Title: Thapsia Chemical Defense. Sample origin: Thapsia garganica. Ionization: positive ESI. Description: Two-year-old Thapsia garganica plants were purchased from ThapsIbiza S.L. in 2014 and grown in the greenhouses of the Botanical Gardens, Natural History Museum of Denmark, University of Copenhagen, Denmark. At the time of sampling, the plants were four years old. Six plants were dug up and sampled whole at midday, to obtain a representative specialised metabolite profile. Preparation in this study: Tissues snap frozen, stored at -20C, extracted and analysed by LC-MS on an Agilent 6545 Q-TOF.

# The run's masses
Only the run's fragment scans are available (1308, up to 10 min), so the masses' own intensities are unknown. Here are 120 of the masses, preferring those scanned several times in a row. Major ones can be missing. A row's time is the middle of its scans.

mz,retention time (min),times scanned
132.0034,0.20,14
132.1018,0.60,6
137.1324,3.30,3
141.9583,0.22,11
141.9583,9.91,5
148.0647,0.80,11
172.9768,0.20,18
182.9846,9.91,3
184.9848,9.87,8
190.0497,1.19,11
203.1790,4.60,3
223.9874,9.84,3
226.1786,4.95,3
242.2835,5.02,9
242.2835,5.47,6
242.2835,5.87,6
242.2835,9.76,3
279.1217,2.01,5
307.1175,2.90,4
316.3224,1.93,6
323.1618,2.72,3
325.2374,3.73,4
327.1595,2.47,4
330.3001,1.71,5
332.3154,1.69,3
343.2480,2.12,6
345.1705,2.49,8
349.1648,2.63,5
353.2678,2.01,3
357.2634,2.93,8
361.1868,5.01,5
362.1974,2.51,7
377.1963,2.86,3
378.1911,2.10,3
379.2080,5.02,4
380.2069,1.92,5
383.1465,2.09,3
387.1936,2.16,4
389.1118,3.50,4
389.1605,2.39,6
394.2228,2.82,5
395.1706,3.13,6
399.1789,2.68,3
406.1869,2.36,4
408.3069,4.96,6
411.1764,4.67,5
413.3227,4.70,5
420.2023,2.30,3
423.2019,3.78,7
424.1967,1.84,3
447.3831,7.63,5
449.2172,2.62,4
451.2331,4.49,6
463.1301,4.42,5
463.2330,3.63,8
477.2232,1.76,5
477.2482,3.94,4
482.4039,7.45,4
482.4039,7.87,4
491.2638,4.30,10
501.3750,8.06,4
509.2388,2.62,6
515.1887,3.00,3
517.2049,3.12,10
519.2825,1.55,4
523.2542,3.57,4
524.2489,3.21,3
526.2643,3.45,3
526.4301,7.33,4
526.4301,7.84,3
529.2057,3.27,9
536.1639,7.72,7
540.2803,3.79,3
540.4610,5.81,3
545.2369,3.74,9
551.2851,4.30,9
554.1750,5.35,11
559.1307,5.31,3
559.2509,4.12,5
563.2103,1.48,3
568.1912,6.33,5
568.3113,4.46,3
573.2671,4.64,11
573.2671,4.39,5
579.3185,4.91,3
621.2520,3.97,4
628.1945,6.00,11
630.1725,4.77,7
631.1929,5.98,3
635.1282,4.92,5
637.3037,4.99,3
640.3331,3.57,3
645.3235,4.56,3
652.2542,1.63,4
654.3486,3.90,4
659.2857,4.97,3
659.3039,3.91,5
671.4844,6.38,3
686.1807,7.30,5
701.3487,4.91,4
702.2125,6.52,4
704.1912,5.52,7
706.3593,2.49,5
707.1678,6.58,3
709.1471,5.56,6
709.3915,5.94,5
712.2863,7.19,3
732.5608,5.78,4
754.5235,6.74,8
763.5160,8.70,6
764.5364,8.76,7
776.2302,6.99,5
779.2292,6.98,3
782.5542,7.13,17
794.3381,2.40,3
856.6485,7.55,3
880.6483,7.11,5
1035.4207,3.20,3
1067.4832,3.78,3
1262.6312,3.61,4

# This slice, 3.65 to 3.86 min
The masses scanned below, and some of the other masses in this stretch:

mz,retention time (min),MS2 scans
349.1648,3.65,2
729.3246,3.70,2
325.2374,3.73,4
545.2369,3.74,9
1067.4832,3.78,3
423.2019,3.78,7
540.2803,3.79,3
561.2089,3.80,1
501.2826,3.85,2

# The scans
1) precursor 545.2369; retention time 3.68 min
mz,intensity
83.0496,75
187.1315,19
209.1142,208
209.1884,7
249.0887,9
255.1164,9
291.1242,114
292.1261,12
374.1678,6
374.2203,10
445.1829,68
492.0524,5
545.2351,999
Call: Likely Neohelmanthicin C, CC=C(C)C(=O)OC(c1cc(OC)c2c(c1)OCO2)C(C)OC(=O)C(C)(O)C(C)OC(=O)CCCCC (C27H38O10, [M+Na]+). Estimated probability 0.72.
Annotated peaks:
- m/z 545.2351 C27H38NaO10+ precursor
- m/z 291.1242 C16H19O5+ from *C(C)C(OC(=O)C(C)=CC)c1cc(OC)c2c(c1)OCO2
- m/z 255.1164 C20H15+
- m/z 209.1142 C10H18NaO3+
- m/z 187.1315 C10H19O3+ from *C(C)(O)C(C)OC(=O)CCCCC
- m/z 83.0496 C5H7O+ from *C(=O)C(C)=CC
Possible structures for C27H38O10 [M+Na]+ (probability):
- Neohelmanthicin C, CC=C(C)C(=O)OC(c1cc(OC)c2c(c1)OCO2)C(C)OC(=O)C(C)(O)C(C)OC(=O)CCCCC 0.72
- none of these 0.28

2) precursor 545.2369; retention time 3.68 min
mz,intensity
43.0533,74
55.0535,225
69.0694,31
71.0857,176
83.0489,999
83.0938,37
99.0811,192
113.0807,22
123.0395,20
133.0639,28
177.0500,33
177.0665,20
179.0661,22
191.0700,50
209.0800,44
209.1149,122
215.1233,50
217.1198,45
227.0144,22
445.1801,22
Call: Tentatively Neohelmanthicin C, CC=C(C)C(=O)OC(c1cc(OC)c2c(c1)OCO2)C(C)OC(=O)C(C)(O)C(C)OC(=O)CCCCC (C27H38O10, [M+Na]+). Estimated probability 0.57.
Annotated peaks:
- m/z 217.1198 C12H18NaO2+
- m/z 209.1149 C10H18NaO3+
- m/z 209.0800 C11H13O4+
- m/z 191.0700 C11H11O3+
- m/z 99.0811 C6H11O+
- m/z 83.0489 C5H7O+
- m/z 71.0857 C5H11+
- m/z 55.0535 C4H7+
- m/z 43.0533 C3H7+
Possible structures for C27H38O10 [M+Na]+ (probability):
- Neohelmanthicin C, CC=C(C)C(=O)OC(c1cc(OC)c2c(c1)OCO2)C(C)OC(=O)C(C)(O)C(C)OC(=O)CCCCC 0.57
- none of these 0.43

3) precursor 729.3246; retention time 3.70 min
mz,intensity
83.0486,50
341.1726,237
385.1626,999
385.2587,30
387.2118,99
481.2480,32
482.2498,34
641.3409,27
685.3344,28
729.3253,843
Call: Formula: undetermined. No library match.

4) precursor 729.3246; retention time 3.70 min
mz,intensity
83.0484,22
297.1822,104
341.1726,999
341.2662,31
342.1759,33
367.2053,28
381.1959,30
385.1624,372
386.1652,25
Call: Formula: undetermined. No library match.

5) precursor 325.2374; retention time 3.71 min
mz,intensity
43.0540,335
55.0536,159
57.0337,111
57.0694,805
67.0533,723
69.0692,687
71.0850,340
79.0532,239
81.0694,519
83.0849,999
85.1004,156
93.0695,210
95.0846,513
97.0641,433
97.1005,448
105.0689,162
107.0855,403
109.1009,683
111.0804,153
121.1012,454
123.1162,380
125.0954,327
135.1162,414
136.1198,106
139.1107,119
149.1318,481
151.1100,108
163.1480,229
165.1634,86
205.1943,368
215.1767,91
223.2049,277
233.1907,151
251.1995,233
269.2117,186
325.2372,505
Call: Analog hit: MG 16:1 | [M+H-H2O]+ | delta +13.9793 | +O -H2. Ion formula C19H33O4+. Likely change: CH2 oxidized to a carbonyl. Treat the relationship as a lead only.
Annotated peaks:
- m/z 325.2372 C19H33O4+ precursor
- m/z 251.1995 C16H27O2+ (C3H6O2 lost)
- m/z 233.1907 C16H25O+ (C3H8O3 lost)
- m/z 163.1480 C12H19+
- m/z 149.1318 C11H17+
- m/z 139.1107 C9H15O+
- m/z 135.1162 C10H15+
- m/z 125.0954 C8H13O+
- m/z 123.1162 C9H15+
- m/z 121.1012 C9H13+
- m/z 111.0804 C7H11O+
- m/z 109.1009 C8H13+
- m/z 107.0855 C8H11+
- m/z 105.0689 C8H9+
- m/z 97.1005 C7H13+
- m/z 97.0641 C6H9O+
- m/z 95.0846 C7H11+
- m/z 93.0695 C7H9+
- m/z 85.1004 C6H13+
- m/z 83.0849 C6H11+
- m/z 81.0694 C6H9+
- m/z 79.0532 C6H7+
- m/z 71.0850 C5H11+
- m/z 69.0692 C5H9+
- m/z 67.0533 C5H7+
- m/z 57.0694 C4H9+
- m/z 57.0337 C3H5O+
- m/z 55.0536 C4H7+

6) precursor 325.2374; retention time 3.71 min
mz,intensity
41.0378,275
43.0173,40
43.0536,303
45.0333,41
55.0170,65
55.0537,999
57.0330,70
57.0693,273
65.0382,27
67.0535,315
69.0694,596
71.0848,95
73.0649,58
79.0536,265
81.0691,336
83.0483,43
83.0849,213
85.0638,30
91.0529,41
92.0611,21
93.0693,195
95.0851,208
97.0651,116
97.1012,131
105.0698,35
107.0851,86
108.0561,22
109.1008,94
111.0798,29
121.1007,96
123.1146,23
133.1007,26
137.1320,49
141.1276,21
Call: Ion formula C19H33O4+; adduct and structure open. Estimated probability 0.99.
Annotated peaks:
- m/z 137.1320 C10H17+
- m/z 121.1007 C9H13+
- m/z 109.1008 C8H13+
- m/z 107.0851 C8H11+
- m/z 97.1012 C7H13+
- m/z 97.0651 C6H9O+
- m/z 95.0851 C7H11+
- m/z 93.0693 C7H9+
- m/z 91.0529 C7H7+
- m/z 83.0849 C6H11+
- m/z 83.0483 C5H7O+
- m/z 81.0691 C6H9+
- m/z 79.0536 C6H7+
- m/z 73.0649 C4H9O+
- m/z 71.0848 C5H11+
- m/z 69.0694 C5H9+
- m/z 67.0535 C5H7+
- m/z 57.0693 C4H9+
- m/z 57.0330 C3H5O+
- m/z 55.0537 C4H7+
- m/z 55.0170 C3H3O+
- m/z 45.0333 C2H5O+
- m/z 43.0536 C3H7+
- m/z 43.0173 C2H3O+
- m/z 41.0378 C3H5+

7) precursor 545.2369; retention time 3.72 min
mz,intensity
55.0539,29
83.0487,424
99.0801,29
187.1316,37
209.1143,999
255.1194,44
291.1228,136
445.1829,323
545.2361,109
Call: Likely Neohelmanthicin C, CC=C(C)C(=O)OC(c1cc(OC)c2c(c1)OCO2)C(C)OC(=O)C(C)(O)C(C)OC(=O)CCCCC (C27H38O10, [M+Na]+). Estimated probability 0.73. Likely class: Benzodioxoles.
Annotated peaks:
- m/z 545.2361 C27H38NaO10+ precursor
- m/z 291.1228 C16H19O5+ from *C(C)C(OC(=O)C(C)=CC)c1cc(OC)c2c(c1)OCO2
- m/z 255.1194 C11H20NaO5+
- m/z 209.1143 C10H18NaO3+
- m/z 83.0487 C5H7O+ from *C(=O)C(C)=CC
Possible structures for C27H38O10 [M+Na]+ (probability):
- Neohelmanthicin C, CC=C(C)C(=O)OC(c1cc(OC)c2c(c1)OCO2)C(C)OC(=O)C(C)(O)C(C)OC(=O)CCCCC 0.73
- none of these 0.27

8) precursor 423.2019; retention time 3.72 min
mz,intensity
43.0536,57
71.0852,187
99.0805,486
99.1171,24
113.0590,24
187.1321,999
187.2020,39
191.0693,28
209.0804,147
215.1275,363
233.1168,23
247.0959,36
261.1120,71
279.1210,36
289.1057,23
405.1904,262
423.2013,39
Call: Best ion formula, uncertain: C22H31O8+. A better scan would help confirm this. Estimated probability 0.72.
Annotated peaks:
- m/z 423.2013 C22H31O8+ precursor
- m/z 405.1904 C22H29O7+ (H2O lost)
- m/z 261.1120 C15H17O4+
- m/z 215.1275 C11H19O4+
- m/z 209.0804 C11H13O4+
- m/z 187.1321 C10H19O3+
- m/z 99.0805 C6H11O+
- m/z 71.0852 C5H11+
- m/z 43.0536 C3H7+

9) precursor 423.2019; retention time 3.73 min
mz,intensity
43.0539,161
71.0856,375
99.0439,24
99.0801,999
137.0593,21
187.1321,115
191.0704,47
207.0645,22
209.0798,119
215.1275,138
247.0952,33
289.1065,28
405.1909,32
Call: Best ion formula, uncertain: C22H31O8+. A better scan would help confirm this. Estimated probability 0.76.
Annotated peaks:
- m/z 215.1275 C11H19O4+
- m/z 209.0798 C11H13O4+
- m/z 191.0704 C11H11O3+
- m/z 187.1321 C10H19O3+
- m/z 99.0801 C6H11O+
- m/z 71.0856 C5H11+
- m/z 43.0539 C3H7+

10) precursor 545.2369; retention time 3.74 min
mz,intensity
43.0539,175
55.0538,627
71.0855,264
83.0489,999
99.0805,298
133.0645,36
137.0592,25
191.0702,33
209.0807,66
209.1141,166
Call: Tentatively Neohelmanthicin C, CC=C(C)C(=O)OC(c1cc(OC)c2c(c1)OCO2)C(C)OC(=O)C(C)(O)C(C)OC(=O)CCCCC (C27H38O10, [M+Na]+). Estimated probability 0.58.
Annotated peaks:
- m/z 209.1141 C10H18NaO3+
- m/z 209.0807 C11H13O4+
- m/z 99.0805 C6H11O+
- m/z 83.0489 C5H7O+
- m/z 71.0855 C5H11+
- m/z 55.0538 C4H7+
- m/z 43.0539 C3H7+
Possible structures for C27H38O10 [M+Na]+ (probability):
- Neohelmanthicin C, CC=C(C)C(=O)OC(c1cc(OC)c2c(c1)OCO2)C(C)OC(=O)C(C)(O)C(C)OC(=O)CCCCC 0.58
- none of these 0.42

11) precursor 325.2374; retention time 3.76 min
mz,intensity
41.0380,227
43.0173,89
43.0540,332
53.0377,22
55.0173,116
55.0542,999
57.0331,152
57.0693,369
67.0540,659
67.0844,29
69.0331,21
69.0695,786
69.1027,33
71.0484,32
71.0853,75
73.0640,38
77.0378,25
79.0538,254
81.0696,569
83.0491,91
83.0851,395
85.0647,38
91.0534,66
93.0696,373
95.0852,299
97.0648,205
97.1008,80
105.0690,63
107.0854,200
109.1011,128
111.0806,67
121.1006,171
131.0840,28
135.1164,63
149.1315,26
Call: Ion formula C19H33O4+; adduct and structure open. Estimated probability 0.99.
Annotated peaks:
- m/z 135.1164 C10H15+
- m/z 121.1006 C9H13+
- m/z 111.0806 C7H11O+
- m/z 109.1011 C8H13+
- m/z 107.0854 C8H11+
- m/z 105.0690 C8H9+
- m/z 97.1008 C7H13+
- m/z 97.0648 C6H9O+
- m/z 95.0852 C7H11+
- m/z 93.0696 C7H9+
- m/z 91.0534 C7H7+
- m/z 83.0851 C6H11+
- m/z 83.0491 C5H7O+
- m/z 81.0696 C6H9+
- m/z 79.0538 C6H7+
- m/z 71.0853 C5H11+
- m/z 69.0695 C5H9+
- m/z 67.0540 C5H7+
- m/z 57.0693 C4H9+
- m/z 57.0331 C3H5O+
- m/z 55.0542 C4H7+
- m/z 55.0173 C3H3O+
- m/z 43.0540 C3H7+
- m/z 43.0173 C2H3O+
- m/z 41.0380 C3H5+

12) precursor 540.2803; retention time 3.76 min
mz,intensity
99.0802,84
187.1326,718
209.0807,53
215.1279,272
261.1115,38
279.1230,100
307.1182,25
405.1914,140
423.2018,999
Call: Elutes with scan 1, and together they fit one molecule, C27H38O10, as [M+Na]+ there and [M+NH4]+ here. Tentatively Neohelmanthicin C, CC=C(C)C(=O)OC(c1cc(OC)c2c(c1)OCO2)C(C)OC(=O)C(C)(O)C(C)OC(=O)CCCCC (C27H38O10, [M+NH4]+). Estimated probability 0.60.
Annotated peaks:
- m/z 423.2018 C22H31O8+
- m/z 405.1914 C22H29O7+
- m/z 279.1230 C15H19O5+
- m/z 215.1279 C11H19O4+
- m/z 209.0807 C11H13O4+
- m/z 187.1326 C10H19O3+
- m/z 99.0802 C6H11O+
Possible structures for C27H38O10 [M+NH4]+ (probability):
- Neohelmanthicin C, CC=C(C)C(=O)OC(c1cc(OC)c2c(c1)OCO2)C(C)OC(=O)C(C)(O)C(C)OC(=O)CCCCC 0.60
- none of these 0.40

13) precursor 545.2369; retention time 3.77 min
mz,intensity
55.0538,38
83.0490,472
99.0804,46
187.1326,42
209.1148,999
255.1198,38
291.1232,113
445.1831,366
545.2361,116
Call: Likely Neohelmanthicin C, CC=C(C)C(=O)OC(c1cc(OC)c2c(c1)OCO2)C(C)OC(=O)C(C)(O)C(C)OC(=O)CCCCC (C27H38O10, [M+Na]+). Estimated probability 0.73. Likely class: Benzodioxoles.
Annotated peaks:
- m/z 545.2361 C27H38NaO10+ precursor
- m/z 291.1232 C16H19O5+ from *C(C)C(OC(=O)C(C)=CC)c1cc(OC)c2c(c1)OCO2
- m/z 209.1148 C10H18NaO3+
- m/z 187.1326 C10H19O3+ from *C(C)(O)C(C)OC(=O)CCCCC
- m/z 99.0804 C6H11O+ from *C(=O)CCCCC
- m/z 83.0490 C5H7O+ from *C(=O)C(C)=CC
Possible structures for C27H38O10 [M+Na]+ (probability):
- Neohelmanthicin C, CC=C(C)C(=O)OC(c1cc(OC)c2c(c1)OCO2)C(C)OC(=O)C(C)(O)C(C)OC(=O)CCCCC 0.73
- none of these 0.27

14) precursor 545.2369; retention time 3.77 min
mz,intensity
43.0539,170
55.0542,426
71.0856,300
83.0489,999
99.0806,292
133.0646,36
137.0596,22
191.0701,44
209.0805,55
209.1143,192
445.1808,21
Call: Tentatively Neohelmanthicin C, CC=C(C)C(=O)OC(c1cc(OC)c2c(c1)OCO2)C(C)OC(=O)C(C)(O)C(C)OC(=O)CCCCC (C27H38O10, [M+Na]+). Estimated probability 0.58.
Annotated peaks:
- m/z 209.1143 C10H18NaO3+
- m/z 209.0805 C11H13O4+
- m/z 191.0701 C11H11O3+
- m/z 99.0806 C6H11O+
- m/z 83.0489 C5H7O+
- m/z 71.0856 C5H11+
- m/z 55.0542 C4H7+
- m/z 43.0539 C3H7+
Possible structures for C27H38O10 [M+Na]+ (probability):
- Neohelmanthicin C, CC=C(C)C(=O)OC(c1cc(OC)c2c(c1)OCO2)C(C)OC(=O)C(C)(O)C(C)OC(=O)CCCCC 0.58
- none of these 0.42

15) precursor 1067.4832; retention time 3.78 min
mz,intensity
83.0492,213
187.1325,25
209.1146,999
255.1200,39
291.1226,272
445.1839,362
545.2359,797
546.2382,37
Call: Appears at about the same time as scan 1, and the two masses fit one molecule, C27H38O10, as [M+Na]+ there and [2M+Na]+ here. The ion is then C54H76NaO20+.
Annotated peaks:
- m/z 291.1226 C16H19O5+
- m/z 209.1146 C10H18NaO3+
- m/z 83.0492 C5H7O+

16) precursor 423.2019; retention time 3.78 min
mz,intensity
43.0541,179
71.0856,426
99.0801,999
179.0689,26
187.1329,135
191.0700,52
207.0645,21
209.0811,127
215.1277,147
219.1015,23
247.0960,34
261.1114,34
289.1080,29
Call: Best ion formula, uncertain: C22H31O8+. A better scan would help confirm this. Estimated probability 0.80.
Annotated peaks:
- m/z 215.1277 C11H19O4+
- m/z 209.0811 C11H13O4+
- m/z 191.0700 C11H11O3+
- m/z 187.1329 C10H19O3+
- m/z 99.0801 C6H11O+
- m/z 71.0856 C5H11+
- m/z 43.0541 C3H7+

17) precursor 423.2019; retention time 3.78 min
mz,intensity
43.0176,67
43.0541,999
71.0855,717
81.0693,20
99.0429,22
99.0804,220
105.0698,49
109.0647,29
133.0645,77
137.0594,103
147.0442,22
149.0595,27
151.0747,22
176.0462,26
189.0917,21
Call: Best ion formula, uncertain: C22H31O8+. A better scan would help confirm this. Estimated probability 0.80.
Annotated peaks:
- m/z 137.0594 C8H9O2+
- m/z 133.0645 C9H9O+
- m/z 105.0698 C8H9+
- m/z 99.0804 C6H11O+
- m/z 71.0855 C5H11+
- m/z 43.0541 C3H7+
- m/z 43.0176 C2H3O+

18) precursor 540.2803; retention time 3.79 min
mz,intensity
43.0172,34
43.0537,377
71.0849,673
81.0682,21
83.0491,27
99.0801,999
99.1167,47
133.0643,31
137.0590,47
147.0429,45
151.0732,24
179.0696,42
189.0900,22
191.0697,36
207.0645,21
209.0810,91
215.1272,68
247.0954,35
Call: Elutes with scan 1, and the two masses fit one molecule, C27H38O10, as [M+Na]+ there and [M+NH4]+ here. [M+NH4]+ of C27H38O10; a weak lead is Neohelmanthicin C, CC=C(C)C(=O)OC(c1cc(OC)c2c(c1)OCO2)C(C)OC(=O)C(C)(O)C(C)OC(=O)CCCCC or something close to it. Estimated probability 0.51. Likely class: Benzodioxoles.
Annotated peaks:
- m/z 215.1272 C11H19O4+
- m/z 209.0810 C11H13O4+
- m/z 179.0696 C10H11O3+
- m/z 147.0429 C9H7O2+
- m/z 137.0590 C8H9O2+
- m/z 99.1167 C7H15+
- m/z 99.0801 C6H11O+
- m/z 71.0849 C5H11+
- m/z 43.0537 C3H7+
Possible structures for C27H38O10 [M+NH4]+ (probability):
- Neohelmanthicin C, CC=C(C)C(=O)OC(c1cc(OC)c2c(c1)OCO2)C(C)OC(=O)C(C)(O)C(C)OC(=O)CCCCC 0.33
- none of these 0.67

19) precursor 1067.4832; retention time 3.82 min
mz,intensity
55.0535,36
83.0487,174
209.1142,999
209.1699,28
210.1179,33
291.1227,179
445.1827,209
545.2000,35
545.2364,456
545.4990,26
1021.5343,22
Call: Comes out with scan 1, and together they fit one molecule, C27H38O10, as [M+Na]+ there and [2M+Na]+ here. That would make the ion C54H76NaO20+.
Annotated peaks:
- m/z 291.1227 C16H19O5+
- m/z 209.1142 C10H18NaO3+
- m/z 83.0487 C5H7O+

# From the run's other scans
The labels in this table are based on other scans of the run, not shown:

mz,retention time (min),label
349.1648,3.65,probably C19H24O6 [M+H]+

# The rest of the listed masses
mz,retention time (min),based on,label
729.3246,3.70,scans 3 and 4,unknown
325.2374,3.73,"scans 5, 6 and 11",C19H33O4+
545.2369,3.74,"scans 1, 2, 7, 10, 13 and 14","likely Neohelmanthicin C, C27H38O10 [M+Na]+"
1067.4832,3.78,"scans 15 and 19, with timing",probably [2M+Na]+ of the molecule that gives 545.2369 (likely Neohelmanthicin C)
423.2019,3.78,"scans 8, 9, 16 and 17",tentatively C22H31O8+
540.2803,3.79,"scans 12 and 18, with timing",probably [M+NH4]+ of the molecule that gives 545.2369 (likely Neohelmanthicin C)
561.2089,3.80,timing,probably [M+K]+ of the molecule that gives 545.2369 (likely Neohelmanthicin C)
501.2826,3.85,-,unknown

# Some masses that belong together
- At 3.74 min, 4 masses probably come from one molecule, likely Neohelmanthicin C (C27H38O10): 545.2369 [M+Na]+, 540.2803 [M+NH4]+, 561.2089 [M+K]+ and 1067.4832 [2M+Na]+.